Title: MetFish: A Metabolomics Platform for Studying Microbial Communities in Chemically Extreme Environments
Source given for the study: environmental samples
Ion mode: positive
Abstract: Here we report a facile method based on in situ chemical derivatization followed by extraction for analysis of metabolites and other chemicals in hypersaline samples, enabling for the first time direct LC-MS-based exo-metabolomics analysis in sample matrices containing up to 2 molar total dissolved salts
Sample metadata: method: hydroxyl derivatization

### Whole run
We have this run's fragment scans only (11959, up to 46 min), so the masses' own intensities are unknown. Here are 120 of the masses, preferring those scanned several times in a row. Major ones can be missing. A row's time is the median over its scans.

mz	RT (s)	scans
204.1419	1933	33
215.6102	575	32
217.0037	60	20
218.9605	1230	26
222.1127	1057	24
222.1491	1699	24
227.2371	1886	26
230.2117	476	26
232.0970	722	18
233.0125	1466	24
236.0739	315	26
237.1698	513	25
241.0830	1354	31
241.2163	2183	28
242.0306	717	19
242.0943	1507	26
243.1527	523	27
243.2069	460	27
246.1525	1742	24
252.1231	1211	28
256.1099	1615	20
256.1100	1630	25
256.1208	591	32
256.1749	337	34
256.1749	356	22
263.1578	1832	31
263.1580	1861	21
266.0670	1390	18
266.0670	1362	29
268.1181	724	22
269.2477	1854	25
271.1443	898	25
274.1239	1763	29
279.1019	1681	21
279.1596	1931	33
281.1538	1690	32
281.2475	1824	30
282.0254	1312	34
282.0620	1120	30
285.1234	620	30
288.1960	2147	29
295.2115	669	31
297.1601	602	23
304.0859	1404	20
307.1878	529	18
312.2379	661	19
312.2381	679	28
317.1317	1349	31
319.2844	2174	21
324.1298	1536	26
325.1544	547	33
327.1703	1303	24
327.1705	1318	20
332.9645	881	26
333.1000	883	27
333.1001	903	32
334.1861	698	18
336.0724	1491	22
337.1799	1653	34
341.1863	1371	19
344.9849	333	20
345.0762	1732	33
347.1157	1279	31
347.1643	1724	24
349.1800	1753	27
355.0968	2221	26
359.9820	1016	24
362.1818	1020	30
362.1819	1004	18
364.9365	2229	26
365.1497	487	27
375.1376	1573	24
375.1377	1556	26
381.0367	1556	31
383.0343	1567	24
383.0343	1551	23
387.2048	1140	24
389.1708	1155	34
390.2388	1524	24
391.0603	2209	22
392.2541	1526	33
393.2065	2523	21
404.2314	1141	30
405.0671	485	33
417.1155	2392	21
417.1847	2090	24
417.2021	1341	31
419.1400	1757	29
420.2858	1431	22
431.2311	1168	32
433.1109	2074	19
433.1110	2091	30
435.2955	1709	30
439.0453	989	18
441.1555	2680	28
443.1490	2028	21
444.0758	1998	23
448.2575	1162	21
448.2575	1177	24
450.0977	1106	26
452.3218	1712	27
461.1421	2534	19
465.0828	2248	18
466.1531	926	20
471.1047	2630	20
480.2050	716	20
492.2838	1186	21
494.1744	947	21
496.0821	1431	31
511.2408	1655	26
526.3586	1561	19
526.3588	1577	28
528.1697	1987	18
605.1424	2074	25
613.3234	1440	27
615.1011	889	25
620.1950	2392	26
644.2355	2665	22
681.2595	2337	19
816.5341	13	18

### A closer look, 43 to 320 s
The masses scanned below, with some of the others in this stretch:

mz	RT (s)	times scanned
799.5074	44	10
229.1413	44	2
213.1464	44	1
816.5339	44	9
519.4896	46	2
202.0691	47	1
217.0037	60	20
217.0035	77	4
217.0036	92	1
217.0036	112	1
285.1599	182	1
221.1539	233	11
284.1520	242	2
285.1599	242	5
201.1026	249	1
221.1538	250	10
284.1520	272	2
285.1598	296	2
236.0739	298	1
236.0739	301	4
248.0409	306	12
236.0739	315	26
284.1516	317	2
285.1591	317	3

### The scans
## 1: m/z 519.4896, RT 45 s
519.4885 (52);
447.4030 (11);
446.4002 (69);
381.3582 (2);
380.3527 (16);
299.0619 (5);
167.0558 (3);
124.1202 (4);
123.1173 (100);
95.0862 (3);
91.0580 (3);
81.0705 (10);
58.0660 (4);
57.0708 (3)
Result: Ion C33H63N2O2+, likely [M+H]+ of C33H62N2O2; structure open.
Possible structures for C33H62N2O2 [M+H]+ (probability): CCCCCCCCCCCCCCCCCCCCC1CC(=O)N(C2CC(C)(C)NC(C)(C)C2)C1=O (in silico), p=0.19; other, p=0.81
Fragment ions: m/z 58.0660 C3H8N+; m/z 81.0705 C6H9+; m/z 123.1173 C9H15+; m/z 380.3527 C24H46NO2+; m/z 446.4002 C29H52NO2+ (loss of C4H11N); m/z 519.4885 C33H63N2O2+ precursor

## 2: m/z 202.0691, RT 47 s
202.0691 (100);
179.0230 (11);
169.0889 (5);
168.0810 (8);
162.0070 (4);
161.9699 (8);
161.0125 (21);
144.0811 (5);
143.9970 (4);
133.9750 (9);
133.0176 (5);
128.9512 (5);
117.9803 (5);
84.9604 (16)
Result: Precursor loses H2S to 168.0810. Formula: undetermined. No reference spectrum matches.

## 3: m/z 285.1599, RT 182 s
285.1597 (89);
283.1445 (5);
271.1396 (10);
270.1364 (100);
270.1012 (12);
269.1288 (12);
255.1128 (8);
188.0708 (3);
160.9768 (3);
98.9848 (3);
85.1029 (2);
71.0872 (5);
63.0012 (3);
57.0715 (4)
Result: Best ion formula, uncertain: C17H21N2O2+.
Fragment ions: m/z 71.0872 C5H11+; m/z 255.1128 C15H15N2O2+ (loss of C2H6); m/z 269.1288 C16H17N2O2+ (loss of CH4); m/z 285.1597 C17H21N2O2+ precursor

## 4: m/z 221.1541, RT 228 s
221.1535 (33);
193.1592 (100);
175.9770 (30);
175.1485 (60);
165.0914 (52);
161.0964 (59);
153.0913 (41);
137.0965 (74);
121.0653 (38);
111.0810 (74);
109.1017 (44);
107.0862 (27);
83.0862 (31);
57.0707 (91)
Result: Composition C14H21O2+; not identified further.
Fragment ions: m/z 57.0707 C4H9+; m/z 83.0862 C6H11+; m/z 107.0862 C8H11+; m/z 109.1017 C8H13+; m/z 111.0810 C7H11O+; m/z 121.0653 C8H9O+; m/z 137.0965 C9H13O+ (loss of C5H8O); m/z 153.0913 C9H13O2+ (loss of C5H8); m/z 161.0964 C11H13O+ (loss of C3H8O); m/z 165.0914 C10H13O2+ (loss of C4H8); m/z 175.1485 C13H19+ (loss of CH2O2); m/z 193.1592 C13H21O+ (loss of CO); m/z 221.1535 C14H21O2+ precursor

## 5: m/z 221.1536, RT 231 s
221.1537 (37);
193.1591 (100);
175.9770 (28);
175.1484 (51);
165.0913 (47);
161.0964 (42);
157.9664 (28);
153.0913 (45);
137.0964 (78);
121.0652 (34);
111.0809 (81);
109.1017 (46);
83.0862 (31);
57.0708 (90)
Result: Composition C14H21O2+; not identified further.
Fragment ions: m/z 57.0708 C4H9+; m/z 83.0862 C6H11+; m/z 109.1017 C8H13+; m/z 111.0809 C7H11O+; m/z 121.0652 C8H9O+; m/z 137.0964 C9H13O+ (loss of C5H8O); m/z 153.0913 C9H13O2+ (loss of C5H8); m/z 161.0964 C11H13O+ (loss of C3H8O); m/z 165.0913 C10H13O2+ (loss of C4H8); m/z 175.1484 C13H19+ (loss of CH2O2); m/z 193.1591 C13H21O+ (loss of CO); m/z 221.1537 C14H21O2+ precursor

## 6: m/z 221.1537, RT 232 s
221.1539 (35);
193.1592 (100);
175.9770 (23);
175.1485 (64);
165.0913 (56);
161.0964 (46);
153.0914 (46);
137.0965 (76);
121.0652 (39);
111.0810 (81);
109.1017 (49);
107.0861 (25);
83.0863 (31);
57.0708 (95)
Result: Composition C14H21O2+; not identified further.
Fragment ions: m/z 57.0708 C4H9+; m/z 83.0863 C6H11+; m/z 107.0861 C8H11+; m/z 109.1017 C8H13+; m/z 111.0810 C7H11O+; m/z 121.0652 C8H9O+; m/z 137.0965 C9H13O+ (loss of C5H8O); m/z 153.0914 C9H13O2+ (loss of C5H8); m/z 161.0964 C11H13O+ (loss of C3H8O); m/z 165.0913 C10H13O2+ (loss of C4H8); m/z 175.1485 C13H19+ (loss of CH2O2); m/z 193.1592 C13H21O+ (loss of CO); m/z 221.1539 C14H21O2+ precursor

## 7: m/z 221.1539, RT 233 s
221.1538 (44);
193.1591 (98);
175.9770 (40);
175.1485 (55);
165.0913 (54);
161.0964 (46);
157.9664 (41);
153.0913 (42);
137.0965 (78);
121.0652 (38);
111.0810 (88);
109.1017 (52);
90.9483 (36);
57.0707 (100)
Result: Composition C14H21O2+; not identified further.
Fragment ions: m/z 57.0707 C4H9+; m/z 109.1017 C8H13+; m/z 111.0810 C7H11O+; m/z 121.0652 C8H9O+; m/z 137.0965 C9H13O+ (loss of C5H8O); m/z 153.0913 C9H13O2+ (loss of C5H8); m/z 161.0964 C11H13O+ (loss of C3H8O); m/z 165.0913 C10H13O2+ (loss of C4H8); m/z 175.1485 C13H19+ (loss of CH2O2); m/z 193.1591 C13H21O+ (loss of CO); m/z 221.1538 C14H21O2+ precursor

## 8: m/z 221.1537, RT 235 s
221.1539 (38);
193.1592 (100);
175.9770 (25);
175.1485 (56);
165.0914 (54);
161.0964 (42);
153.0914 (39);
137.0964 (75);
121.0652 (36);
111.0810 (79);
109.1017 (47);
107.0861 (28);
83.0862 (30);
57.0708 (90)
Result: Composition C14H21O2+; not identified further.
Fragment ions: m/z 57.0708 C4H9+; m/z 83.0862 C6H11+; m/z 107.0861 C8H11+; m/z 109.1017 C8H13+; m/z 111.0810 C7H11O+; m/z 121.0652 C8H9O+; m/z 137.0964 C9H13O+ (loss of C5H8O); m/z 153.0914 C9H13O2+ (loss of C5H8); m/z 161.0964 C11H13O+ (loss of C3H8O); m/z 165.0914 C10H13O2+ (loss of C4H8); m/z 175.1485 C13H19+ (loss of CH2O2); m/z 193.1592 C13H21O+ (loss of CO); m/z 221.1539 C14H21O2+ precursor

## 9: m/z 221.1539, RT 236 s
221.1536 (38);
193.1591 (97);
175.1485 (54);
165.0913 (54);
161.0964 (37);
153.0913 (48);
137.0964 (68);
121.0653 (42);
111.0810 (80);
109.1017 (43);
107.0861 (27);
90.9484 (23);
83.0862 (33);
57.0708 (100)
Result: Composition C14H21O2+; not identified further.
Fragment ions: m/z 57.0708 C4H9+; m/z 83.0862 C6H11+; m/z 107.0861 C8H11+; m/z 109.1017 C8H13+; m/z 111.0810 C7H11O+; m/z 121.0653 C8H9O+; m/z 137.0964 C9H13O+ (loss of C5H8O); m/z 153.0913 C9H13O2+ (loss of C5H8); m/z 161.0964 C11H13O+ (loss of C3H8O); m/z 165.0913 C10H13O2+ (loss of C4H8); m/z 175.1485 C13H19+ (loss of CH2O2); m/z 193.1591 C13H21O+ (loss of CO); m/z 221.1536 C14H21O2+ precursor

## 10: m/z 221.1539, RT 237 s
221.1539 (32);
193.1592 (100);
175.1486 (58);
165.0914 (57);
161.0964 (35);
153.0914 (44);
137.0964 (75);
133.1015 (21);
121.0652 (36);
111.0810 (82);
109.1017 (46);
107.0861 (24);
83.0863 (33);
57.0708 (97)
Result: Composition C14H21O2+; not identified further.
Fragment ions: m/z 57.0708 C4H9+; m/z 83.0863 C6H11+; m/z 107.0861 C8H11+; m/z 109.1017 C8H13+; m/z 111.0810 C7H11O+; m/z 121.0652 C8H9O+; m/z 133.1015 C10H13+ (loss of C4H8O2); m/z 137.0964 C9H13O+ (loss of C5H8O); m/z 153.0914 C9H13O2+ (loss of C5H8); m/z 161.0964 C11H13O+ (loss of C3H8O); m/z 165.0914 C10H13O2+ (loss of C4H8); m/z 175.1486 C13H19+ (loss of CH2O2); m/z 193.1592 C13H21O+ (loss of CO); m/z 221.1539 C14H21O2+ precursor

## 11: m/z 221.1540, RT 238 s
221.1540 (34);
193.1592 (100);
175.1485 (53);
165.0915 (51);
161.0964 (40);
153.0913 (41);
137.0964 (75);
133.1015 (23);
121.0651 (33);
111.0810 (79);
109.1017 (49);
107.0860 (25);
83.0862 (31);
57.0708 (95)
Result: Composition C14H21O2+; not identified further.
Fragment ions: m/z 57.0708 C4H9+; m/z 83.0862 C6H11+; m/z 107.0860 C8H11+; m/z 109.1017 C8H13+; m/z 111.0810 C7H11O+; m/z 121.0651 C8H9O+; m/z 133.1015 C10H13+ (loss of C4H8O2); m/z 137.0964 C9H13O+ (loss of C5H8O); m/z 153.0913 C9H13O2+ (loss of C5H8); m/z 161.0964 C11H13O+ (loss of C3H8O); m/z 165.0915 C10H13O2+ (loss of C4H8); m/z 175.1485 C13H19+ (loss of CH2O2); m/z 193.1592 C13H21O+ (loss of CO); m/z 221.1540 C14H21O2+ precursor

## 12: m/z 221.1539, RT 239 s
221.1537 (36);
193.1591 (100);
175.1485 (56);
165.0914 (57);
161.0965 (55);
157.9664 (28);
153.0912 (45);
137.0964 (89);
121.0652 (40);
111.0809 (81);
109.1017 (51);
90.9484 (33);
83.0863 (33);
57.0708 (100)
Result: Composition C14H21O2+; not identified further.
Fragment ions: m/z 57.0708 C4H9+; m/z 83.0863 C6H11+; m/z 109.1017 C8H13+; m/z 111.0809 C7H11O+; m/z 121.0652 C8H9O+; m/z 137.0964 C9H13O+ (loss of C5H8O); m/z 153.0912 C9H13O2+ (loss of C5H8); m/z 161.0965 C11H13O+ (loss of C3H8O); m/z 165.0914 C10H13O2+ (loss of C4H8); m/z 175.1485 C13H19+ (loss of CH2O2); m/z 193.1591 C13H21O+ (loss of CO); m/z 221.1537 C14H21O2+ precursor

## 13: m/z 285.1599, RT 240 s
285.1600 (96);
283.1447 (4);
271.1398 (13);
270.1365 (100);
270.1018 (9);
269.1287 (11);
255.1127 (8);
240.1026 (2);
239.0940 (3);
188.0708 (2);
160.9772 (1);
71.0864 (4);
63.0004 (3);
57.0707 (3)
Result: Best ion formula, uncertain: C17H21N2O2+.
Fragment ions: m/z 255.1127 C15H15N2O2+ (loss of C2H6); m/z 269.1287 C16H17N2O2+ (loss of CH4); m/z 285.1600 C17H21N2O2+ precursor

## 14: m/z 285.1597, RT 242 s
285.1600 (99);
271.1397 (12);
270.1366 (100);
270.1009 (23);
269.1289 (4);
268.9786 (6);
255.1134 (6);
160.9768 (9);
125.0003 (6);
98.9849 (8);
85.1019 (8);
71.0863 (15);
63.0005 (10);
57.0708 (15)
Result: Best ion formula, uncertain: C17H21N2O2+.
Fragment ions: m/z 57.0708 C4H9+; m/z 71.0863 C5H11+; m/z 85.1019 C6H13+; m/z 255.1134 C15H15N2O2+ (loss of C2H6); m/z 269.1289 C16H17N2O2+ (loss of CH4); m/z 285.1600 C17H21N2O2+ precursor

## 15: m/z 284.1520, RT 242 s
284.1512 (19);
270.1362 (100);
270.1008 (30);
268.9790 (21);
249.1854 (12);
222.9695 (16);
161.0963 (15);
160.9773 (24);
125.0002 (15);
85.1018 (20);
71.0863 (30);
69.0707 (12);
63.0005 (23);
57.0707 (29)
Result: Fragments with one fitting formula: 85.1018 C6H13+, 71.0863 C5H11+, 69.0707 C5H9+, 57.0707 C4H9+. Formula: undetermined. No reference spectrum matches.

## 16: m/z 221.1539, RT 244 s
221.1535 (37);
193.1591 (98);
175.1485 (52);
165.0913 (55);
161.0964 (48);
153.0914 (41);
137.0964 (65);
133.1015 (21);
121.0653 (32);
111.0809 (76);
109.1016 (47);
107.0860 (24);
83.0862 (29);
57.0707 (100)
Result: Composition C14H21O2+; not identified further.
Fragment ions: m/z 57.0707 C4H9+; m/z 83.0862 C6H11+; m/z 107.0860 C8H11+; m/z 109.1016 C8H13+; m/z 111.0809 C7H11O+; m/z 121.0653 C8H9O+; m/z 133.1015 C10H13+ (loss of C4H8O2); m/z 137.0964 C9H13O+ (loss of C5H8O); m/z 153.0914 C9H13O2+ (loss of C5H8); m/z 161.0964 C11H13O+ (loss of C3H8O); m/z 165.0913 C10H13O2+ (loss of C4H8); m/z 175.1485 C13H19+ (loss of CH2O2); m/z 193.1591 C13H21O+ (loss of CO); m/z 221.1535 C14H21O2+ precursor

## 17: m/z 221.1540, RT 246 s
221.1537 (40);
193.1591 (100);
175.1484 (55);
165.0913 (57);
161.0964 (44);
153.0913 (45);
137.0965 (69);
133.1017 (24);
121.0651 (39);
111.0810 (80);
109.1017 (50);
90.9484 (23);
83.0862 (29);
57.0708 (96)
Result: Composition C14H21O2+; not identified further.
Fragment ions: m/z 57.0708 C4H9+; m/z 83.0862 C6H11+; m/z 109.1017 C8H13+; m/z 111.0810 C7H11O+; m/z 121.0651 C8H9O+; m/z 133.1017 C10H13+ (loss of C4H8O2); m/z 137.0965 C9H13O+ (loss of C5H8O); m/z 153.0913 C9H13O2+ (loss of C5H8); m/z 161.0964 C11H13O+ (loss of C3H8O); m/z 165.0913 C10H13O2+ (loss of C4H8); m/z 175.1484 C13H19+ (loss of CH2O2); m/z 193.1591 C13H21O+ (loss of CO); m/z 221.1537 C14H21O2+ precursor

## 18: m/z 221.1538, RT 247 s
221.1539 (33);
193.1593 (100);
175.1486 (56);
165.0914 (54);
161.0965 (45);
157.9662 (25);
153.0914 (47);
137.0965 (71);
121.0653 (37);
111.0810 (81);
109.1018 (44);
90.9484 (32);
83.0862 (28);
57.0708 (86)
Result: Composition C14H21O2+; not identified further.
Fragment ions: m/z 57.0708 C4H9+; m/z 83.0862 C6H11+; m/z 109.1018 C8H13+; m/z 111.0810 C7H11O+; m/z 121.0653 C8H9O+; m/z 137.0965 C9H13O+ (loss of C5H8O); m/z 153.0914 C9H13O2+ (loss of C5H8); m/z 161.0965 C11H13O+ (loss of C3H8O); m/z 165.0914 C10H13O2+ (loss of C4H8); m/z 175.1486 C13H19+ (loss of CH2O2); m/z 193.1593 C13H21O+ (loss of CO); m/z 221.1539 C14H21O2+ precursor

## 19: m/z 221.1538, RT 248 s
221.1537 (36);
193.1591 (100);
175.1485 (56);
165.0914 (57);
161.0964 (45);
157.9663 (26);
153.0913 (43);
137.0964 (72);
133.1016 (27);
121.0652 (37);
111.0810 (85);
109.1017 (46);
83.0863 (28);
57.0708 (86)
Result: Composition C14H21O2+; not identified further.
Fragment ions: m/z 57.0708 C4H9+; m/z 83.0863 C6H11+; m/z 109.1017 C8H13+; m/z 111.0810 C7H11O+; m/z 121.0652 C8H9O+; m/z 133.1016 C10H13+ (loss of C4H8O2); m/z 137.0964 C9H13O+ (loss of C5H8O); m/z 153.0913 C9H13O2+ (loss of C5H8); m/z 161.0964 C11H13O+ (loss of C3H8O); m/z 165.0914 C10H13O2+ (loss of C4H8); m/z 175.1485 C13H19+ (loss of CH2O2); m/z 193.1591 C13H21O+ (loss of CO); m/z 221.1537 C14H21O2+ precursor

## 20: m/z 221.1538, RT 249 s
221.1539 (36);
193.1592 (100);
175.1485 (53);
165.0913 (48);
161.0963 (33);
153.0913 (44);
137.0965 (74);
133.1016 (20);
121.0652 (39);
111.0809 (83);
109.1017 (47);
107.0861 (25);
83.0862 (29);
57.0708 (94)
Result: Composition C14H21O2+; not identified further.
Fragment ions: m/z 57.0708 C4H9+; m/z 83.0862 C6H11+; m/z 107.0861 C8H11+; m/z 109.1017 C8H13+; m/z 111.0809 C7H11O+; m/z 121.0652 C8H9O+; m/z 133.1016 C10H13+ (loss of C4H8O2); m/z 137.0965 C9H13O+ (loss of C5H8O); m/z 153.0913 C9H13O2+ (loss of C5H8); m/z 161.0963 C11H13O+ (loss of C3H8O); m/z 165.0913 C10H13O2+ (loss of C4H8); m/z 175.1485 C13H19+ (loss of CH2O2); m/z 193.1592 C13H21O+ (loss of CO); m/z 221.1539 C14H21O2+ precursor

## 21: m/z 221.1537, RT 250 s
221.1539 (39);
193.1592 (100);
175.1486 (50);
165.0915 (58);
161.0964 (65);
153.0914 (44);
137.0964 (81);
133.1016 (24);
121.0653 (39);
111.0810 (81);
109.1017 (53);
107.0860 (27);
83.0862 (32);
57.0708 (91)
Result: Composition C14H21O2+; not identified further.
Fragment ions: m/z 57.0708 C4H9+; m/z 83.0862 C6H11+; m/z 107.0860 C8H11+; m/z 109.1017 C8H13+; m/z 111.0810 C7H11O+; m/z 121.0653 C8H9O+; m/z 133.1016 C10H13+ (loss of C4H8O2); m/z 137.0964 C9H13O+ (loss of C5H8O); m/z 153.0914 C9H13O2+ (loss of C5H8); m/z 161.0964 C11H13O+ (loss of C3H8O); m/z 165.0915 C10H13O2+ (loss of C4H8); m/z 175.1486 C13H19+ (loss of CH2O2); m/z 193.1592 C13H21O+ (loss of CO); m/z 221.1539 C14H21O2+ precursor

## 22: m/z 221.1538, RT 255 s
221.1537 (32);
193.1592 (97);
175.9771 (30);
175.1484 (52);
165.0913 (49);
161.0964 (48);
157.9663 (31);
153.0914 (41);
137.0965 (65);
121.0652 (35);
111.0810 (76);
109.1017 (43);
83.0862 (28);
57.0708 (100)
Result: Composition C14H21O2+; not identified further.
Fragment ions: m/z 57.0708 C4H9+; m/z 83.0862 C6H11+; m/z 109.1017 C8H13+; m/z 111.0810 C7H11O+; m/z 121.0652 C8H9O+; m/z 137.0965 C9H13O+ (loss of C5H8O); m/z 153.0914 C9H13O2+ (loss of C5H8); m/z 161.0964 C11H13O+ (loss of C3H8O); m/z 165.0913 C10H13O2+ (loss of C4H8); m/z 175.1484 C13H19+ (loss of CH2O2); m/z 193.1592 C13H21O+ (loss of CO); m/z 221.1537 C14H21O2+ precursor

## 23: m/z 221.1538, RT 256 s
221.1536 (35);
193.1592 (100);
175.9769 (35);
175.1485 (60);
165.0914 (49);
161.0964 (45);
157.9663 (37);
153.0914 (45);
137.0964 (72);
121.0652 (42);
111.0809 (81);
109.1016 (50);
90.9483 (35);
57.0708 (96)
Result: Composition C14H21O2+; not identified further.
Fragment ions: m/z 57.0708 C4H9+; m/z 109.1016 C8H13+; m/z 111.0809 C7H11O+; m/z 121.0652 C8H9O+; m/z 137.0964 C9H13O+ (loss of C5H8O); m/z 153.0914 C9H13O2+ (loss of C5H8); m/z 161.0964 C11H13O+ (loss of C3H8O); m/z 165.0914 C10H13O2+ (loss of C4H8); m/z 175.1485 C13H19+ (loss of CH2O2); m/z 193.1592 C13H21O+ (loss of CO); m/z 221.1536 C14H21O2+ precursor

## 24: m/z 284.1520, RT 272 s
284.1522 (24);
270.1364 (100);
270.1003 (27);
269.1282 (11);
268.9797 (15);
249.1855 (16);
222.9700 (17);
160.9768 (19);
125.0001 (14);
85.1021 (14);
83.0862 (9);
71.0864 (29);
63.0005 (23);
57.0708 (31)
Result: Fragments with one fitting formula: 85.1021 C6H13+, 83.0862 C6H11+, 71.0864 C5H11+, 57.0708 C4H9+. Tentative formulas, best first: C14H23ClN3O+, score 0.23. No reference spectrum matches.

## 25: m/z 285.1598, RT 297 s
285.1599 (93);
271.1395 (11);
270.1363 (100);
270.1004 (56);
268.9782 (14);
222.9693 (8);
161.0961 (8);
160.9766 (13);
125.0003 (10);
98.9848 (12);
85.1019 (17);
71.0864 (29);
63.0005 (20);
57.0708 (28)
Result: Best ion formula, uncertain: C17H21N2O2+.
Fragment ions: m/z 57.0708 C4H9+; m/z 71.0864 C5H11+; m/z 85.1019 C6H13+; m/z 161.0961 C11H13O+; m/z 285.1599 C17H21N2O2+ precursor

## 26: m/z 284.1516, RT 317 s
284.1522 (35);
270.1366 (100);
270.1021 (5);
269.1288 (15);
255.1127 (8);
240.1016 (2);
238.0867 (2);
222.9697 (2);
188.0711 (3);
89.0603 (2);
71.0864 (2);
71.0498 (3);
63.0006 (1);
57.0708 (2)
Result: Tentative formulas, best first: C14H23ClN3O+, score 0.27. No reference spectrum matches.

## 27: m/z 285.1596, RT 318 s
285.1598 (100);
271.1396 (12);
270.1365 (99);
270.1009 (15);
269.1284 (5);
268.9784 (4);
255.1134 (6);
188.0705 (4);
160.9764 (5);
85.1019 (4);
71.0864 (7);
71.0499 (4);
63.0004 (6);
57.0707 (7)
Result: Best ion formula, uncertain: C17H21N2O2+.
Fragment ions: m/z 57.0707 C4H9+; m/z 71.0499 C4H7O+; m/z 71.0864 C5H11+; m/z 85.1019 C6H13+; m/z 188.0705 C11H10NO2+ (loss of C6H11N); m/z 255.1134 C15H15N2O2+ (loss of C2H6); m/z 269.1284 C16H17N2O2+ (loss of CH4); m/z 285.1598 C17H21N2O2+ precursor

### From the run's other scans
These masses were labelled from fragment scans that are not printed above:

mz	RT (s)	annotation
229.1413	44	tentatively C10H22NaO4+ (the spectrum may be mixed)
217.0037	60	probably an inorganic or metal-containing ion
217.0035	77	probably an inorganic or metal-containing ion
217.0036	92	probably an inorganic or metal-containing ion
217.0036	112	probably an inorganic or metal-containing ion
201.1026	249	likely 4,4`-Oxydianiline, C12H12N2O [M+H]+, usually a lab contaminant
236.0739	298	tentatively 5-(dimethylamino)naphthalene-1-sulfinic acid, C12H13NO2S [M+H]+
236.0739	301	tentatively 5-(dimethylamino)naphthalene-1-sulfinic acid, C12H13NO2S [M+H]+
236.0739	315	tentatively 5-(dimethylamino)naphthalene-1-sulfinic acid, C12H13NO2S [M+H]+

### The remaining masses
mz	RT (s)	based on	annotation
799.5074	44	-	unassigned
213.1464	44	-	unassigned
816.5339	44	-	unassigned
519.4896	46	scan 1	probably C33H62N2O2 [M+H]+
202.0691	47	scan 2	unassigned
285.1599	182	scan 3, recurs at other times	tentatively C17H21N2O2+ (perhaps background, or a peak's tail)
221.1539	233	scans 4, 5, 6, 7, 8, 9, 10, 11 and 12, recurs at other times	C14H21O2+ (perhaps background, or a peak's tail)
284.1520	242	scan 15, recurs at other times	unassigned (perhaps background, or a peak's tail)
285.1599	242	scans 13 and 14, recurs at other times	tentatively C17H21N2O2+ (perhaps background, or a peak's tail)
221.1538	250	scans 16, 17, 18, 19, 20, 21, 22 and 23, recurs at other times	C14H21O2+ (perhaps background, or a peak's tail)
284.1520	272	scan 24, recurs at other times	unassigned (perhaps background, or a peak's tail)
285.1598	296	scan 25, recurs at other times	tentatively C17H21N2O2+ (perhaps background, or a peak's tail)
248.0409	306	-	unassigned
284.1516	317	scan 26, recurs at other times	unassigned (perhaps background, or a peak's tail)
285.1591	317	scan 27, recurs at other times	tentatively C17H21N2O2+ (perhaps background, or a peak's tail)